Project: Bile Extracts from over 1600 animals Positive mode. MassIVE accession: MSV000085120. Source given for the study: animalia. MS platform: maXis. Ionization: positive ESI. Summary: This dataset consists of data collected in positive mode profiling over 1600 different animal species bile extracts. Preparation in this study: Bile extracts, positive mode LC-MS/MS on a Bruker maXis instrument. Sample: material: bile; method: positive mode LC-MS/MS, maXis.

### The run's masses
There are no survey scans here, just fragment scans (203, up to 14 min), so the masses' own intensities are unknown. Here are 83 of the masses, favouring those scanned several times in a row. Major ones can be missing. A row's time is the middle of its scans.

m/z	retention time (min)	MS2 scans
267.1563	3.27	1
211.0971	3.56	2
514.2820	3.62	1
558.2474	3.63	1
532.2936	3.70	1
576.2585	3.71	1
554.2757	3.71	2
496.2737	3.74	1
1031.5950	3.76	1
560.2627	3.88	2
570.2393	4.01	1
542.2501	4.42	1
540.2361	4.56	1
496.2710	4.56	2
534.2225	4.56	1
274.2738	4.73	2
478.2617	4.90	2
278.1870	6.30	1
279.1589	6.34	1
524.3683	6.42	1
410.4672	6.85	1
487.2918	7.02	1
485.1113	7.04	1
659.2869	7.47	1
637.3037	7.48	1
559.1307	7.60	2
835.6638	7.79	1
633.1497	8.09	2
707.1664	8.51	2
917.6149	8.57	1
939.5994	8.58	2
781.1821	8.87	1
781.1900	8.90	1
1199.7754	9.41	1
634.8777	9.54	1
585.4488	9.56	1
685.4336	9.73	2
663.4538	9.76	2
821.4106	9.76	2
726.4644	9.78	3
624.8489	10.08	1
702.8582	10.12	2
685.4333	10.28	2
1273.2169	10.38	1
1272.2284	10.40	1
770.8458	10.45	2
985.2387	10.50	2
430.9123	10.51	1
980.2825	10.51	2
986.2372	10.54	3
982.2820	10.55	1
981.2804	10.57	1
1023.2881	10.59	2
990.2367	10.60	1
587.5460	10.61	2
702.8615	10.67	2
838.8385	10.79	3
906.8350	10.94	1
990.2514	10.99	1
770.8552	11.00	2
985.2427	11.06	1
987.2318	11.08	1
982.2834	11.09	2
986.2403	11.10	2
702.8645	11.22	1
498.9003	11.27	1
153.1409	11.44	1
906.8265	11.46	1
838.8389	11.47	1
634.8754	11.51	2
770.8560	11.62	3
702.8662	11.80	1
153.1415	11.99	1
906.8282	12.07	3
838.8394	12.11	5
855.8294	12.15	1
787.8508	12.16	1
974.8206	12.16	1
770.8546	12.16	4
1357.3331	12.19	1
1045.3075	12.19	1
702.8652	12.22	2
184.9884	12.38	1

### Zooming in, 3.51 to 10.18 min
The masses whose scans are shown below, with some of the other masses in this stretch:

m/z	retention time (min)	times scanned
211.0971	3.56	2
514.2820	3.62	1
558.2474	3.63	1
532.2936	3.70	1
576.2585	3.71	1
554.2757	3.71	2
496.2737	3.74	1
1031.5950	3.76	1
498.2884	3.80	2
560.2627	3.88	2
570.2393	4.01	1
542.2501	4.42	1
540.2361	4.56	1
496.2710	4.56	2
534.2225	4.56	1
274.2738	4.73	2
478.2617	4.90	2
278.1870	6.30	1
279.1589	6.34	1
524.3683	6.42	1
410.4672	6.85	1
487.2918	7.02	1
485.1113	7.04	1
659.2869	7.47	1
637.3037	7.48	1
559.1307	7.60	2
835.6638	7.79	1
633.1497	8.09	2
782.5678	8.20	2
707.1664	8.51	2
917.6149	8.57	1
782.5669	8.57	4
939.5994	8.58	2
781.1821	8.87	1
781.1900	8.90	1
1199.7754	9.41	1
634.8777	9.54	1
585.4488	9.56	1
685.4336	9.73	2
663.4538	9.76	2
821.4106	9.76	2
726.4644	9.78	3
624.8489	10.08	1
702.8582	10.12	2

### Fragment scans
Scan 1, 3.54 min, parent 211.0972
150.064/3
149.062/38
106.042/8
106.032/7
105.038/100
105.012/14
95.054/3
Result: Ion formula probably C11H15O4+. This ion alone may not settle the call. Much of the strong signal is not assigned to this ion.

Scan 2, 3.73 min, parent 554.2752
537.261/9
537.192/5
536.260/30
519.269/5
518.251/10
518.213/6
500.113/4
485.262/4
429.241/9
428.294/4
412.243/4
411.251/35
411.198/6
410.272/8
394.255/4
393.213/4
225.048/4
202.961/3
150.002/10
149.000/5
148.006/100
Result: Ion formula probably C26H45NNaO8S+.
Fragment ions: 536.260 C26H43NNaO7S+; 148.006 C4H6NO3S+

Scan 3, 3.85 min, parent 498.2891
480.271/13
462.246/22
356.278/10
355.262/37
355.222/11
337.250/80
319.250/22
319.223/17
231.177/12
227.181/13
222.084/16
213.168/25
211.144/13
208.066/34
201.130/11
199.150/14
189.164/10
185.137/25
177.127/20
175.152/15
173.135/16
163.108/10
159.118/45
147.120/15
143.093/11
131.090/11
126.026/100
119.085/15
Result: Composition C26H44NO6S+; not identified further. Likely class: Steroids and steroid derivatives.
Fragment ions: 356.278 C20H38NO4+; 355.262 C24H35O2+; 337.250 C24H33O+; 319.250 C17H35O5+; 231.177 C13H27OS+; 213.168 C13H25S+; 201.130 C11H21OS+; 199.150 C12H23S+; 189.164 C14H21+; 185.137 C11H21S+; 177.127 C12H17O+; 175.152 C10H23S+; 173.135 C10H21S+; 147.120 C8H19S+; 119.085 C9H11+

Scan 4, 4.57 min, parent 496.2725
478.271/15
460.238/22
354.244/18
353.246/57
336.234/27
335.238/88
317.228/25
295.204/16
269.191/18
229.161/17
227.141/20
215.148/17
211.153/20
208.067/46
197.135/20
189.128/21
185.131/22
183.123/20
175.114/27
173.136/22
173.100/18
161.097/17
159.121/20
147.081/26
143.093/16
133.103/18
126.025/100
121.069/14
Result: Likely formula C26H41NO6S ([M+H]+, ion C26H42NO6S+). Likely class: Steroids and steroid derivatives.
Fragment ions: 353.246 C24H33O2+; 295.204 C21H27O+; 229.161 C13H25OS+; 227.141 C16H19O+; 215.148 C12H23OS+; 211.153 C13H23S+; 197.135 C12H21S+; 189.128 C13H17O+; 185.131 C14H17+; 175.114 C9H19OS+; 173.136 C10H21S+; 173.100 C9H17OS+; 161.097 C11H13O+; 159.121 C9H19S+; 147.081 C10H11O+; 121.069 C5H13OS+

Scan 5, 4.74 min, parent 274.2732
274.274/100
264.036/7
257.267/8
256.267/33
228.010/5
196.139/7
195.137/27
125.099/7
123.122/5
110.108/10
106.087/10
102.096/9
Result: Ion formula probably C16H36NO2+. This scan alone may not settle the call.

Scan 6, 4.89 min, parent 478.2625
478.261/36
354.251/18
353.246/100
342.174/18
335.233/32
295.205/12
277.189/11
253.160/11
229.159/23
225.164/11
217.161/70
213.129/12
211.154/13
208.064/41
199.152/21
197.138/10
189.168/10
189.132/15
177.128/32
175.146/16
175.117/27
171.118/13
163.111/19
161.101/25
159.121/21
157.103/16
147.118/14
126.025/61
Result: Likely formula C26H39NO5S ([M+H]+, ion C26H40NO5S+). Likely class: Steroids and steroid derivatives.
Structure candidates, most likely first: 0.17 CC(CCC(=O)NCCS(=O)(=O)O)C1CCC2C3C=CC4=CC(=O)CCC4(C)C3CCC12C as [M+H]+ (in silico); 0.06 CC(CCC(=O)NCCS(=O)(=O)O)C1CCC2C3C(O)CC4=CC(=O)CCC4(C)C3CCC12C as [M+H-H2O]+; 0.77 other
Fragment ions: 478.261 precursor; 353.246 C24H33O2+; 342.174 C17H28NO4S+; 295.205 C21H27O+; 229.159 C16H21O+; 225.164 C17H21+; 217.161 C12H25OS+; 208.064 C7H14NO4S+; 199.152 C12H23S+; 189.168 C11H25S+; 189.132 C10H21OS+; 177.128 C12H17O+; 171.118 C13H15+; 163.111 C11H15O+; 159.121 C9H19S+; 157.103 C9H17S+; 147.118 C11H15+

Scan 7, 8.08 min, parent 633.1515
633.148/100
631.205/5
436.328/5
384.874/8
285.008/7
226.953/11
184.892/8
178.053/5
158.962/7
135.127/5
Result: Likely siloxane background ion. This scan alone may not settle the call.

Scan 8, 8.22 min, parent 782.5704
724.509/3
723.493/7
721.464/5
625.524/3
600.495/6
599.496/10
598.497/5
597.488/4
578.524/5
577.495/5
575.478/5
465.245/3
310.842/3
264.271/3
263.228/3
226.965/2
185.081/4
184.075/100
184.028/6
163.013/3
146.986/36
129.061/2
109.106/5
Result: Ion formula probably C42H82NNaO8P+.
Fragment ions: 723.493 C39H73NaO8P+; 600.495 C36H67NNaO4+; 184.075 C12H10NO+

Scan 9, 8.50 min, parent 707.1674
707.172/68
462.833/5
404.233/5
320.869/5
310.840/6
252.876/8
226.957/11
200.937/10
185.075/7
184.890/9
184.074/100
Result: Likely siloxane background ion. This scan alone may not settle the call.

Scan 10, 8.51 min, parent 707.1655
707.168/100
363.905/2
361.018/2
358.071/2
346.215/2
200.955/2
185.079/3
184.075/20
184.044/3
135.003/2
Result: Likely siloxane background ion. This scan alone may not settle the call.

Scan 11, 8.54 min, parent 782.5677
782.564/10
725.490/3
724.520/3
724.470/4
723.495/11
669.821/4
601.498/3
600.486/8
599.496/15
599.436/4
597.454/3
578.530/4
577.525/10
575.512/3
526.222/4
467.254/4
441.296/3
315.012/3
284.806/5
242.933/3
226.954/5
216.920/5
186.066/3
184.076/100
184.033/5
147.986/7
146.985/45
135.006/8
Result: Probably PC 36:4, C44H80NO8P, as [M+H]+.
Fragment ions: 782.564 precursor; 723.495 C41H72O8P+; 184.076 C12H10NO+; 146.985 C4H4O4P+

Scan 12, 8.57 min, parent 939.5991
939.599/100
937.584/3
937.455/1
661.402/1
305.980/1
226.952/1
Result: Ion formula probably C51H88O13P+. This scan alone may not settle the call.

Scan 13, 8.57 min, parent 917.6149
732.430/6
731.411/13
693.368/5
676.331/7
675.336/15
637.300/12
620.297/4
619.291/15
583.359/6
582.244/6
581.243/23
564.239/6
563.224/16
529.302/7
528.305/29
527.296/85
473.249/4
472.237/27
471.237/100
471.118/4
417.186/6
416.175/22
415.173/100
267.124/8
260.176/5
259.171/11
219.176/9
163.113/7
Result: [M+H]+ of C56H84O10; best candidate, uncertain: CC(C)(C)c1cc(CCC(=O)OCC(CO)(COC(=O)CCc2cc(C(C)(C)C)c(O)c(C(C)(C)C)c2)COC(=O)CCc2cc(C(C)(C)C)c(O)c(C(C)(C)C)c2)cc(C(C)(C)C)c1O.
Structure candidates for C56H84O10 [M+H]+, most likely first: 0.70 CC(C)(C)c1cc(CCC(=O)OCC(CO)(COC(=O)CCc2cc(C(C)(C)C)c(O)c(C(C)(C)C)c2)COC(=O)CCc2cc(C(C)(C)C)c(O)c(C(C)(C)C)c2)cc(C(C)(C)C)c1O; 0.30 other
Fragment ions: 731.411 C44H59O9+; 693.368 C40H53O10+; 637.300 C36H45O10+; 619.291 C36H43O9+; 583.359 C35H51O7+; 581.243 C32H37O10+; 563.224 C32H35O9+; 527.296 C31H43O7+; 471.237 C27H35O7+; 415.173 C23H27O7+; 267.124 C14H19O5+; 259.171 C17H23O2+; 219.176 C15H23O+; 163.113 C11H15O+

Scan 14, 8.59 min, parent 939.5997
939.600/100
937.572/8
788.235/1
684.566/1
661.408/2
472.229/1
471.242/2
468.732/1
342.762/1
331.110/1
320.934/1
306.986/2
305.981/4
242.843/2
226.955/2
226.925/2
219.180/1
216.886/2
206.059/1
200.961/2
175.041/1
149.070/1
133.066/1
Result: Elutes with scan 13, and together they fit one molecule, C56H84O10, as [M+H]+ there and [M+Na]+ here. Without that clue: Ion formula probably C51H88O13P+. This scan alone may not settle the call.

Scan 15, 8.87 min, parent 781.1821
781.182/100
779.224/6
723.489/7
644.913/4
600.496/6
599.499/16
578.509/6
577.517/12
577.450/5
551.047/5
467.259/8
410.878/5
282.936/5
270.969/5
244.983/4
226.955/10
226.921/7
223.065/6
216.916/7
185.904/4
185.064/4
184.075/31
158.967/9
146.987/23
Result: Likely siloxane background ion. This scan alone may not settle the call.

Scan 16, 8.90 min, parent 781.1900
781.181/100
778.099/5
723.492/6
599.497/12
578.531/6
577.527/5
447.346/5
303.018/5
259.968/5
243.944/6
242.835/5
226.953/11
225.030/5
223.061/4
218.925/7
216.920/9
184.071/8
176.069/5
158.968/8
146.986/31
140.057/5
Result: Likely siloxane background ion. This scan alone may not settle the call.

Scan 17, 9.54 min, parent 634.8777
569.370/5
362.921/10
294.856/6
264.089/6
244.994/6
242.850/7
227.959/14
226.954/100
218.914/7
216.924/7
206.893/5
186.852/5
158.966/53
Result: Likely salt cluster ion.

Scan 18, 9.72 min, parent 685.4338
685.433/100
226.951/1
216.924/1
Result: Composition C42H63NaO4P+; not identified further. This ion alone may not settle the call.

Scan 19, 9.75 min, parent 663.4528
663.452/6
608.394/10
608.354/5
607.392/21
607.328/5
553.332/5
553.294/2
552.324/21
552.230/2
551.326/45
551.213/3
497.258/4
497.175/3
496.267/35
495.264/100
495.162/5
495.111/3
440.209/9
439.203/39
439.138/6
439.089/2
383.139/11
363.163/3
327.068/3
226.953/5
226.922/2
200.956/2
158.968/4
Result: Likely Tris(2,4-di-tert-butylphenyl)phosphate, CC(C)(C)c1ccc(OP(=O)(Oc2ccc(C(C)(C)C)cc2C(C)(C)C)Oc2ccc(C(C)(C)C)cc2C(C)(C)C)c(C(C)(C)C)c1 (C42H63O4P, [M+H]+).
Structure candidates for C42H63O4P [M+H]+, most likely first: 0.82 Tris(2,4-di-tert-butylphenyl)phosphate, CC(C)(C)c1ccc(OP(=O)(Oc2ccc(C(C)(C)C)cc2C(C)(C)C)Oc2ccc(C(C)(C)C)cc2C(C)(C)C)c(C(C)(C)C)c1; 0.18 other
Fragment ions: 663.452 precursor; 607.392 C38H56O4P+; 551.326 C34H48O4P+; 495.264 C30H40O4P+; 439.203 C26H32O4P+; 383.139 C22H24O4P+

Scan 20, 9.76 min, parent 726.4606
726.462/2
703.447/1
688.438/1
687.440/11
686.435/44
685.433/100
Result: Tentative formulas, best first: C35H68NO14+, score 0.54.

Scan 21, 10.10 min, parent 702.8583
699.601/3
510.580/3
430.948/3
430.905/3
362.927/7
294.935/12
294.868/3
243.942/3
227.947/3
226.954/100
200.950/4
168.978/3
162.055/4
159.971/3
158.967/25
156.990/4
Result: Likely salt cluster ion.

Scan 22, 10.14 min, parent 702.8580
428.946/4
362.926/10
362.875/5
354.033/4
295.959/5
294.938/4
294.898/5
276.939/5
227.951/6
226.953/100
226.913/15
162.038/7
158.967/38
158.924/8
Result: Likely salt cluster ion. This scan alone may not settle the call.

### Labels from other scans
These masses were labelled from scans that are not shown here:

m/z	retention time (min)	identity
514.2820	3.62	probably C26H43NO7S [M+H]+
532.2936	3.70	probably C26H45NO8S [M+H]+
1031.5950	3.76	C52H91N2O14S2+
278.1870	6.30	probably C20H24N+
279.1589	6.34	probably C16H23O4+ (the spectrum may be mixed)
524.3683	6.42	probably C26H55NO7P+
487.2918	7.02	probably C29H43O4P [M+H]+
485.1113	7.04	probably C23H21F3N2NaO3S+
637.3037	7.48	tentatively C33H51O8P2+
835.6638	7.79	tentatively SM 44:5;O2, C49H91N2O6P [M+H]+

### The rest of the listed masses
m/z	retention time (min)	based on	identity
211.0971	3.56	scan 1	tentatively C11H15O4+ (the spectrum may be mixed)
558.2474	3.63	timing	probably [M+2Na-H]+ of the molecule that gives 514.2820 (C26H43NO7S)
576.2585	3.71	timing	probably [M+2Na-H]+ of the molecule that gives 532.2936 (C26H45NO8S)
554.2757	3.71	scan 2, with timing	probably [M+Na]+ of the molecule that gives 532.2936 (C26H45NO8S)
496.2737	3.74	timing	probably [M+H-2H2O]+ of the molecule that gives 532.2936 (C26H45NO8S)
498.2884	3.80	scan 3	C26H44NO6S+
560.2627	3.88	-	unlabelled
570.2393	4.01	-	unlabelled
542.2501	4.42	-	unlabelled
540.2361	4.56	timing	probably [M+2Na-H]+ of the molecule that gives 496.2710 (C26H41NO6S)
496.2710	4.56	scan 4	probably C26H41NO6S [M+H]+
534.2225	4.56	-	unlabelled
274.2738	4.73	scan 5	tentatively C16H36NO2+
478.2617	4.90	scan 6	probably C26H39NO5S [M+H]+
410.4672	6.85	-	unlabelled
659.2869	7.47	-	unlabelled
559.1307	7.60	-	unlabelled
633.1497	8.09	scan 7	probably a siloxane background ion
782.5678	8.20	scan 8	tentatively C42H82NNaO8P+
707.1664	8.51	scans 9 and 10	probably a siloxane background ion
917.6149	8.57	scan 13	tentatively CC(C)(C)c1cc(CCC(=O)OCC(CO)(COC(=O)CCc2cc(C(C)(C)C)c(O)c(C(C)(C)C)c2)COC(=O)CCc2cc(C(C)(C)C)c(O)c(C(C)(C)C)c2)cc(C(C)(C)C)c1O, C56H84O10 [M+H]+, usually a lab contaminant
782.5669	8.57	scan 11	likely PC 36:4, C44H80NO8P [M+H]+
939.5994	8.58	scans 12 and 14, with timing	tentatively C51H88O13P+, though it may just be [M+Na]+ of the molecule that gives 917.6149 (C56H84O10), usually a lab contaminant
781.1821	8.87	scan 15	probably a siloxane background ion
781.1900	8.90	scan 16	probably a siloxane background ion
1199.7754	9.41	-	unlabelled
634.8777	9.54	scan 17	probably a salt cluster ion
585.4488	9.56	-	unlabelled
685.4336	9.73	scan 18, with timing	probably [M+Na]+ of the molecule that gives 663.4538 (likely Tris(2,4-di-tert-butylphenyl)phosphate), usually a lab contaminant
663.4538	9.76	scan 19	likely Tris(2,4-di-tert-butylphenyl)phosphate, C42H63O4P [M+H]+, usually a lab contaminant
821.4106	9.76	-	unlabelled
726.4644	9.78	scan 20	unlabelled
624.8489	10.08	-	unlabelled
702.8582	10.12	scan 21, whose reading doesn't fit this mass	unlabelled

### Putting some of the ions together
- At 3.62 min, 2 masses probably come from one molecule, C26H43NO7S: 514.2820 [M+H]+ and 558.2474 [M+2Na-H]+.
- At 3.70 min, 4 masses probably come from one molecule, C26H45NO8S: 532.2936 [M+H]+, 554.2757 [M+Na]+, 496.2737 [M+H-2H2O]+ and 576.2585 [M+2Na-H]+.
- At 4.56 min, 2 masses probably come from one molecule, C26H41NO6S: 496.2710 [M+H]+ and 540.2361 [M+2Na-H]+.
- At 9.76 min, 2 masses probably come from one molecule, likely Tris(2,4-di-tert-butylphenyl)phosphate (C42H63O4P), usually a lab contaminant: 663.4538 [M+H]+ and 685.4336 [M+Na]+.